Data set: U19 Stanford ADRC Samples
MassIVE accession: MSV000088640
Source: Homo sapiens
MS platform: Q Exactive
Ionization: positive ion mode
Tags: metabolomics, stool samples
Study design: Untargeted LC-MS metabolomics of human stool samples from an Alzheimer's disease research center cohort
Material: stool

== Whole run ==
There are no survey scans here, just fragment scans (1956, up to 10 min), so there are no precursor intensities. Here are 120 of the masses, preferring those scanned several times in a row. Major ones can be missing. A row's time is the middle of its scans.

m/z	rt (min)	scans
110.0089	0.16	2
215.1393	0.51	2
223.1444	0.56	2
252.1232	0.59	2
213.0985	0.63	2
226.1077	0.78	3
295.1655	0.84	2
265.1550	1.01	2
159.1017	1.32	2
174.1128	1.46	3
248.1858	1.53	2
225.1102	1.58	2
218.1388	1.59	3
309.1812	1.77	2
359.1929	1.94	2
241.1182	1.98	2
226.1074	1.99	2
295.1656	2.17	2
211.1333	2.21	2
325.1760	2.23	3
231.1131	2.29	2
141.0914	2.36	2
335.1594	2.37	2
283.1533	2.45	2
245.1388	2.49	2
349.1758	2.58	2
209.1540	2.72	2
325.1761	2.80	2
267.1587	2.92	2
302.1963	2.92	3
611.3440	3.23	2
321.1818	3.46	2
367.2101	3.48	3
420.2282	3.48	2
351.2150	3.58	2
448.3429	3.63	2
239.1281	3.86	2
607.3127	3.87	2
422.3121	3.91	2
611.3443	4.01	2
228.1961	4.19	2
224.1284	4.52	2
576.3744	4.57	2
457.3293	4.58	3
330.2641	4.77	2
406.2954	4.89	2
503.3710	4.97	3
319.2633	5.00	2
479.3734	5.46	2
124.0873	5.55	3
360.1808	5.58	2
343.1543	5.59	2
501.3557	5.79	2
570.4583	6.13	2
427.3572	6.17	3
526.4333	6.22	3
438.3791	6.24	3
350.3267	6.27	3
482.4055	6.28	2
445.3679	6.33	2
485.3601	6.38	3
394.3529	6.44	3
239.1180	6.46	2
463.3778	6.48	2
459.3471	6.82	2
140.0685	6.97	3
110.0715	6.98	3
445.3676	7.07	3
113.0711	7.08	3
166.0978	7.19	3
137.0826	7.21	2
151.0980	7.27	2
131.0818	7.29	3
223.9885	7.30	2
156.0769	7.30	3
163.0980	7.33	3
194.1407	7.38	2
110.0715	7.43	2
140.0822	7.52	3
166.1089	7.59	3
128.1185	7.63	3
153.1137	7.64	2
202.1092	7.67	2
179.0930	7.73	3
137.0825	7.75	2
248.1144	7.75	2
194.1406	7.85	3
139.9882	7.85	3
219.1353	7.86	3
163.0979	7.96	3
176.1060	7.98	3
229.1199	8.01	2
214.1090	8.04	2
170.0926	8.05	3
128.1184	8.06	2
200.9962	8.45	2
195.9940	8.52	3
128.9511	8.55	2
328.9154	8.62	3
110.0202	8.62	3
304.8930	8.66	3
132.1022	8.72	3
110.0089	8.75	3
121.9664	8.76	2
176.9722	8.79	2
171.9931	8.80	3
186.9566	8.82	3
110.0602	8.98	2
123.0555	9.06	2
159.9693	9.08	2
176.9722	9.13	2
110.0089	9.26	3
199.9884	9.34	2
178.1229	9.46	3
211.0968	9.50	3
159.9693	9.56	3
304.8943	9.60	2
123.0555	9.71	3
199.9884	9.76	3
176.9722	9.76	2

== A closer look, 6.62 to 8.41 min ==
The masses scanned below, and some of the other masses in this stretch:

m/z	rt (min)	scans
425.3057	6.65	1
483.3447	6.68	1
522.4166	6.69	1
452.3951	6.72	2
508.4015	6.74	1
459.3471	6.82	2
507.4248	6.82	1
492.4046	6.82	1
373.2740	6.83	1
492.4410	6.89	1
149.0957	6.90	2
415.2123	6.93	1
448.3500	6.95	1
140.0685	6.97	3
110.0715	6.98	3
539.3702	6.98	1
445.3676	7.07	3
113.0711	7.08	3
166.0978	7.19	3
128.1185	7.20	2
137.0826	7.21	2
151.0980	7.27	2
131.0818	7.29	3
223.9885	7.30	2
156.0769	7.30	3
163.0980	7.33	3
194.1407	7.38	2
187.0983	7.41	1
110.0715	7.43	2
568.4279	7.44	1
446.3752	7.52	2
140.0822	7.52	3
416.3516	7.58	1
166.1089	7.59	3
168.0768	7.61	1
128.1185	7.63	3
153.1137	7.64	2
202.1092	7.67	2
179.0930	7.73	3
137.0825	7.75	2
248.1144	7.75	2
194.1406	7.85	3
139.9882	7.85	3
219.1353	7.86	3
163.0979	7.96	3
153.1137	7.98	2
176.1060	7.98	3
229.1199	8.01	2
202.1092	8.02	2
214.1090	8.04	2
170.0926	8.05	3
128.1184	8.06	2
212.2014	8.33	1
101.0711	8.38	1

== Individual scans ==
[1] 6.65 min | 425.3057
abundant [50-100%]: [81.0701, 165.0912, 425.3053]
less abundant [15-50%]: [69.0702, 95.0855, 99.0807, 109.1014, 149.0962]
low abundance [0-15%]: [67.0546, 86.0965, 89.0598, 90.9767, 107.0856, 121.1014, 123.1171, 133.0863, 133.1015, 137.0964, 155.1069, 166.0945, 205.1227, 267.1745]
Fragments with one fitting formula: 155.1069 C9H15O2+, 149.0962 C10H13O+, 137.0964 C9H13O+, 133.1015 C10H13+, 133.0863 C6H13O3+, 123.1171 C9H15+, 121.1014 C9H13+, 109.1014 C8H13+, 107.0856 C8H11+, 99.0807 C6H11O+, 95.0855 C7H11+, 89.0598 C4H9O2+, 86.0965 C5H12N+, 81.0701 C6H9+, 69.0702 C5H9+, 67.0546 C5H7+. Possible markers: 89.0598 (polyethylene glycol unit). Formula: undetermined. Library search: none.

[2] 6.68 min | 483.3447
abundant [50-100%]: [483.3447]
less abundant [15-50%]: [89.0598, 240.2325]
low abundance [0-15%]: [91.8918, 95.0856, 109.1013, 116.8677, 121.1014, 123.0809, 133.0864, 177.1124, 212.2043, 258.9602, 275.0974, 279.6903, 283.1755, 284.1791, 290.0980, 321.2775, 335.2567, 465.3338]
Likely formula C29H48O4 ([M+Na]+, ion C29H48NaO4+). Likely class: Prenol lipids. Another ion of the same compound would help confirm this.
Peaks: 95.0856 = C7H11+; 109.1013 = C8H13+; 121.1014 = C9H13+; 123.0809 = C8H11O+; 321.2775 = C19H38NaO2+; 335.2567 = C19H36NaO3+; 465.3338 = C29H46NaO3+ (H2O lost); 483.3447 = precursor

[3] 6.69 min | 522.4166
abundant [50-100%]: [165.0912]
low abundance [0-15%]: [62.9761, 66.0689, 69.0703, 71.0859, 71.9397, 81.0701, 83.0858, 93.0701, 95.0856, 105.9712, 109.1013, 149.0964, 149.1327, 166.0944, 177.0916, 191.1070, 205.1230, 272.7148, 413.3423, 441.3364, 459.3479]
Likely formula C31H52O5 ([M+NH4]+, ion C31H56NO5+). Likely class: Prenol lipids.
Peaks: 69.0703 = C5H9+; 71.0859 = C5H11+; 81.0701 = C6H9+; 83.0858 = C6H11+; 95.0856 = C7H11+; 109.1013 = C8H13+; 149.0964 = C10H13O+; 165.0912 = C10H13O2+; 177.0916 = C11H13O2+; 191.1070 = C12H15O2+; 205.1230 = C13H17O2+; 413.3423 = C28H45O2+; 441.3364 = C29H45O3+; 459.3479 = C29H47O4+

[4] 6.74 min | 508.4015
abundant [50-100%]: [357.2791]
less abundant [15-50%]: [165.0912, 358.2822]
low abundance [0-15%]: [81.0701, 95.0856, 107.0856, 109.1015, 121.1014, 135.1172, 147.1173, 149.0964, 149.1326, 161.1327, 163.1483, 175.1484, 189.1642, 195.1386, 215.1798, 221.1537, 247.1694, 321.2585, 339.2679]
Likely formula C30H50O5 ([M+NH4]+, ion C30H54NO5+). Some main peaks are unassigned, so the spectrum may be mixed.

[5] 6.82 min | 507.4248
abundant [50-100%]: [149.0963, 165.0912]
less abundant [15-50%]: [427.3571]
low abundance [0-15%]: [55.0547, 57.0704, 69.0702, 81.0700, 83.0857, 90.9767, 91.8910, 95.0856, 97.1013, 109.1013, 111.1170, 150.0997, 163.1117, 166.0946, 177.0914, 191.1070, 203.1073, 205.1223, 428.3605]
Fragments with one fitting formula: 163.1117 C11H15O+, 149.0963 C10H13O+, 109.1013 C8H13+, 97.1013 C7H13+, 95.0856 C7H11+, 83.0857 C6H11+, 81.0700 C6H9+, 69.0702 C5H9+. Formula: undetermined. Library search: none.

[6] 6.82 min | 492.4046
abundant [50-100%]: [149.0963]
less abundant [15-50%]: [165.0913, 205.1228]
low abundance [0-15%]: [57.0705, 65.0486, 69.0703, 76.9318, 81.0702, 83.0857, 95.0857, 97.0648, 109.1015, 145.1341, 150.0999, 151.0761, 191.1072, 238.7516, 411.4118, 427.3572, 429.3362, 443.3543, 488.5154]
Best ion formula, uncertain: C30H54NO4+.
Ranked candidates for C30H50O4 [M+NH4]+: 14% Cc1c(C)c2c(c(C)c1OC(=O)O)CCC(C)(CCCC(C)CCCC(C)CCCC(C)C)O2; 6% CC(C)C(C)C1(C)CC1C(C)C1CCC(C2CC3OC34CC(O)CCC4(C)C2=O)C1(C)CCO; 4% Cc1c(C)c2c(c(C)c1OCCCCCC(=O)O)CCC(C)(CCCC(C)CCCC(C)C)O2; 76% none of these
Peaks: 57.0705 = C4H9+; 69.0703 = C5H9+; 81.0702 = C6H9+; 83.0857 = C6H11+; 95.0857 = C7H11+; 97.0648 = C6H9O+; 109.1015 = C8H13+; 149.0963 = C10H13O+; 151.0761 = C9H11O2+; 165.0913 = C10H13O2+; 191.1072 = C12H15O2+; 205.1228 = C13H17O2+; 427.3572 = C29H47O2+; 429.3362 = C28H45O3+; 443.3543 = C29H47O3+

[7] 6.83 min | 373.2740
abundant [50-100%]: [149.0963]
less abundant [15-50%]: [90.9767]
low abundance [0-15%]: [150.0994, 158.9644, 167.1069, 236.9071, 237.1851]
Likely formula C24H36O3 ([M+H]+, ion C24H37O3+).
Peaks: 149.0963 = C10H13O+

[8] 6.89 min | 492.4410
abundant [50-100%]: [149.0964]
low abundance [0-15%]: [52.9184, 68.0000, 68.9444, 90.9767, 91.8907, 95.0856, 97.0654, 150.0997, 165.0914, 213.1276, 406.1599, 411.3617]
Likely formula C31H54O3 ([M+NH4]+, ion C31H58NO3+). Likely class: Prenol lipids.
Peaks: 95.0856 = C7H11+; 97.0654 = C6H9O+; 149.0964 = C10H13O+; 165.0914 = C10H13O2+; 411.3617 = C29H47O+

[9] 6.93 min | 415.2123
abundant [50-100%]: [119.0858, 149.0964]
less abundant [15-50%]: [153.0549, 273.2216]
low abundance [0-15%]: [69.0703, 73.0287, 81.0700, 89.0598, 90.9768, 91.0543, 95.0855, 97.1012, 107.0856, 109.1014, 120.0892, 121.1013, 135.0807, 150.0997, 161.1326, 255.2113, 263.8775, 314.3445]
Best ion formula, uncertain: C24H31O6+.
Peaks: 69.0703 = C5H9+; 73.0287 = C3H5O2+; 95.0855 = C7H11+; 97.1012 = C7H13+; 109.1014 = C8H13+; 119.0858 = C9H11+; 121.1013 = C9H13+; 135.0807 = C9H11O+; 149.0964 = C10H13O+; 153.0549 = C8H9O3+; 161.1326 = C12H17+; 255.2113 = C19H27+

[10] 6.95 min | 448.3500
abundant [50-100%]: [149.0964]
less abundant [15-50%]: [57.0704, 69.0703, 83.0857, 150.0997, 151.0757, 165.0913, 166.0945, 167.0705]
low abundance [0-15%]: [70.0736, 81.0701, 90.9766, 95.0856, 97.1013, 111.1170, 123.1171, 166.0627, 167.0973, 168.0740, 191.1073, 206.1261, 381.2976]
Fragments with one fitting formula: 149.0964 C10H13O+, 123.1171 C9H15+, 111.1170 C8H15+, 97.1013 C7H13+, 95.0856 C7H11+, 83.0857 C6H11+, 81.0701 C6H9+, 69.0703 C5H9+, 57.0704 C4H9+. Formula: undetermined. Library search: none.

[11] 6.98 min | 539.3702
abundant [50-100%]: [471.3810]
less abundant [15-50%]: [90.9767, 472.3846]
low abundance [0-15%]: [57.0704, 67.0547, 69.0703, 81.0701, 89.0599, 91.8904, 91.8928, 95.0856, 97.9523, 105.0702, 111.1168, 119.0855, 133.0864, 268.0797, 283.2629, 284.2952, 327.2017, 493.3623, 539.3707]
Fragments with one fitting formula: 133.0864 C6H13O3+, 95.0856 C7H11+, 89.0599 C4H9O2+, 81.0701 C6H9+. Formula: undetermined. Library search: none.

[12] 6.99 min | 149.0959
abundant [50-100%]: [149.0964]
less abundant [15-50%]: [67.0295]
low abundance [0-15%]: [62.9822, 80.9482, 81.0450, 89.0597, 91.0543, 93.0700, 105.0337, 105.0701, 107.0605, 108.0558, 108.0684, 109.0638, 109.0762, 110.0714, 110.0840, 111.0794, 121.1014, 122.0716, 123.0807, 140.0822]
Ion formula C10H13O+; adduct and structure open. May be an in-source fragment.

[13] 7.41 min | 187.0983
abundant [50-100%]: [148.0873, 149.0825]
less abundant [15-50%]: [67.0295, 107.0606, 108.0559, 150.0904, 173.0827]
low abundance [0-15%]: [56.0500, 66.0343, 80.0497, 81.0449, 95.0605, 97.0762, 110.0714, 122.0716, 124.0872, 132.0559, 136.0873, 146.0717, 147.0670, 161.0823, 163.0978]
Best ion formula, uncertain: C10H11N4+.
Peaks: 56.0500 = C3H6N+; 66.0343 = C4H4N+; 67.0295 = C3H3N2+; 80.0497 = C5H6N+; 81.0449 = C4H5N2+; 95.0605 = C5H7N2+ (C5H4N2 lost); 107.0606 = C6H7N2+ (C4H4N2 lost); 108.0559 = C5H6N3+ (C5H5N lost); 110.0714 = C5H8N3+ (C5H3N lost); 122.0716 = C6H8N3+ (C4H3N lost); 132.0559 = C7H6N3+ (C3H5N lost); 146.0717 = C8H8N3+ (C2H3N lost); 147.0670 = C7H7N4+ (C3H4 lost); 148.0873 = C8H10N3+ (C2HN lost); 149.0825 = C7H9N4+ (C3H2 lost); 161.0823 = C8H9N4+ (C2H2 lost); 173.0827 = C9H9N4+ (CH2 lost)

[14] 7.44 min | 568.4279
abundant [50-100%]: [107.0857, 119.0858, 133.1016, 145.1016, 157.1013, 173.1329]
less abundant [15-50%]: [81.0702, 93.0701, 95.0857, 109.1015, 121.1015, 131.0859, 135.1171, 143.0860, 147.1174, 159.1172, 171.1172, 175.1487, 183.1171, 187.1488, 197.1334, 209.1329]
Fragments with one fitting formula: 173.1329 C13H17+, 171.1172 C13H15+, 159.1172 C12H15+, 157.1013 C12H13+, 147.1174 C11H15+, 145.1016 C11H13+, 143.0860 C11H11+, 135.1171 C10H15+, 133.1016 C10H13+, 131.0859 C10H11+, 121.1015 C9H13+, 119.0858 C9H11+, 109.1015 C8H13+, 107.0857 C8H11+, 95.0857 C7H11+, 93.0701 C7H9+, 81.0702 C6H9+. Candidate ion formulas, none certain: C36H59NO2P+, score 0.16. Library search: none.

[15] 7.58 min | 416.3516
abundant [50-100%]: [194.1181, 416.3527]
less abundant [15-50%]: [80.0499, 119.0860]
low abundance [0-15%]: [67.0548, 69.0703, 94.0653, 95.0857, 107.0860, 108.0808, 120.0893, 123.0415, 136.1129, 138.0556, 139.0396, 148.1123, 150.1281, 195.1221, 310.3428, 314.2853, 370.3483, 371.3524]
Likely formula C27H45NO2 ([M+H]+, ion C27H46NO2+).
Peaks: 67.0548 = C5H7+; 69.0703 = C5H9+; 80.0499 = C5H6N+; 94.0653 = C6H8N+; 95.0857 = C7H11+; 107.0860 = C8H11+; 108.0808 = C7H10N+; 119.0860 = C9H11+; 136.1129 = C9H14N+; 138.0556 = C7H8NO2+; 148.1123 = C10H14N+; 150.1281 = C10H16N+; 194.1181 = C11H16NO2+; 314.2853 = C22H36N+; 370.3483 = C26H44N+ (CH2O2 lost); 416.3527 = precursor

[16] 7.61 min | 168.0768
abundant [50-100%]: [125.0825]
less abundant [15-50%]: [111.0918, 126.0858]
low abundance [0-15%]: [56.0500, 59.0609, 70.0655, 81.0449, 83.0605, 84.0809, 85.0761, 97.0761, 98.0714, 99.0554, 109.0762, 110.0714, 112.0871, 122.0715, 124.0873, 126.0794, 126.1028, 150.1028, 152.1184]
Best ion formula, uncertain: C7H10N3O2+. Some main peaks are unassigned, so the spectrum may be mixed.

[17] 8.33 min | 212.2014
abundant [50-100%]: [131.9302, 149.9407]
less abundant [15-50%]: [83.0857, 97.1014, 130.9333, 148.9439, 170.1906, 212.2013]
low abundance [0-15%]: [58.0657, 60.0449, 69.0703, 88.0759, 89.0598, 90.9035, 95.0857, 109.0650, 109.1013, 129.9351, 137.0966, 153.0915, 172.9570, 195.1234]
Best ion formula, uncertain: C13H26NO+. Some main peaks are unassigned, so the spectrum may be mixed.

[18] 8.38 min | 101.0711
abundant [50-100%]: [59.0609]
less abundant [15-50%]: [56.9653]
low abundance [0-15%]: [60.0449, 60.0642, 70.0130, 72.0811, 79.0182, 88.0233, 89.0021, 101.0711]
Likely formula C4H8N2O ([M+H]+, ion C4H9N2O+).
Ranked candidates for C4H8N2O [M+H]+: 19% N-(1-aminoethenyl)acetamide, C=C(N)NC(C)=O; 7% N-(methyliminomethyl)acetamide, CN=CNC(C)=O; 74% none of these
Peaks: 59.0609 = C2H7N2+ (C2H2O lost); 60.0449 = C2H6NO+ (C2H3N lost); 101.0711 = precursor

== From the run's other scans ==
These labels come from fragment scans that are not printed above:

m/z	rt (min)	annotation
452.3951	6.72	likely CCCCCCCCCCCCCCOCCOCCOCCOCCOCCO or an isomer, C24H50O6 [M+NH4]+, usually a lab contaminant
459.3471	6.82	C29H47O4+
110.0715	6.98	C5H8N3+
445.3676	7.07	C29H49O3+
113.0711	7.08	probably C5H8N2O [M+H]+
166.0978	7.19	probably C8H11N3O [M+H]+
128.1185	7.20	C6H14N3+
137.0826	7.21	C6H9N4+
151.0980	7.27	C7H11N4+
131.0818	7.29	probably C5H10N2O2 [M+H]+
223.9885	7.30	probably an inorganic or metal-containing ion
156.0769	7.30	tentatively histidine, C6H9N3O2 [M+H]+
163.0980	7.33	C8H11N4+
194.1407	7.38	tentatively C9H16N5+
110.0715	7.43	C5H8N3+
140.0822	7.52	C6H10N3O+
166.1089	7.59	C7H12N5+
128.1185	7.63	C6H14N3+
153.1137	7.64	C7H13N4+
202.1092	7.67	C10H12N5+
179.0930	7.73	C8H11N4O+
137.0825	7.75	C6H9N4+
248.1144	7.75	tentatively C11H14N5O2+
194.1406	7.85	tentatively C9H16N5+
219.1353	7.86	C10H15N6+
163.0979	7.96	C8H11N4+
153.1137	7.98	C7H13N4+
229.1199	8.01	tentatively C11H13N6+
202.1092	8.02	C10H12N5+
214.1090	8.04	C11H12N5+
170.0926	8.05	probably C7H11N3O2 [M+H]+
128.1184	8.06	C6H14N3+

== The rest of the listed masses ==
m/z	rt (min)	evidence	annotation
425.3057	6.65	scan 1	not assigned
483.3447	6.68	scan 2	probably C29H48O4 [M+Na]+
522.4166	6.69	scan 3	probably C31H52O5 [M+NH4]+
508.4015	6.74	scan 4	probably C30H50O5 [M+NH4]+ (the spectrum may be mixed)
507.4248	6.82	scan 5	not assigned
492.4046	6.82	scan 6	tentatively C30H54NO4+
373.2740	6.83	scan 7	probably C24H36O3 [M+H]+
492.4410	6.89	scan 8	probably C31H54O3 [M+NH4]+
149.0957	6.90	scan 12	probably C10H13O+
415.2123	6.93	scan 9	tentatively C24H31O6+
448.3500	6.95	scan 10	not assigned
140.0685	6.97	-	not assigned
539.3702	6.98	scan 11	not assigned
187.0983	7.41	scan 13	tentatively C10H11N4+
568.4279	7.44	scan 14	not assigned
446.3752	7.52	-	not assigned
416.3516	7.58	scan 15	probably C27H45NO2 [M+H]+
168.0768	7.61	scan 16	tentatively C7H10N3O2+ (the spectrum may be mixed)
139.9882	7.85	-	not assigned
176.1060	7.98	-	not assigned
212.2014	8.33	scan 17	tentatively C13H26NO+ (the spectrum may be mixed)
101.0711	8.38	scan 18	probably C4H8N2O [M+H]+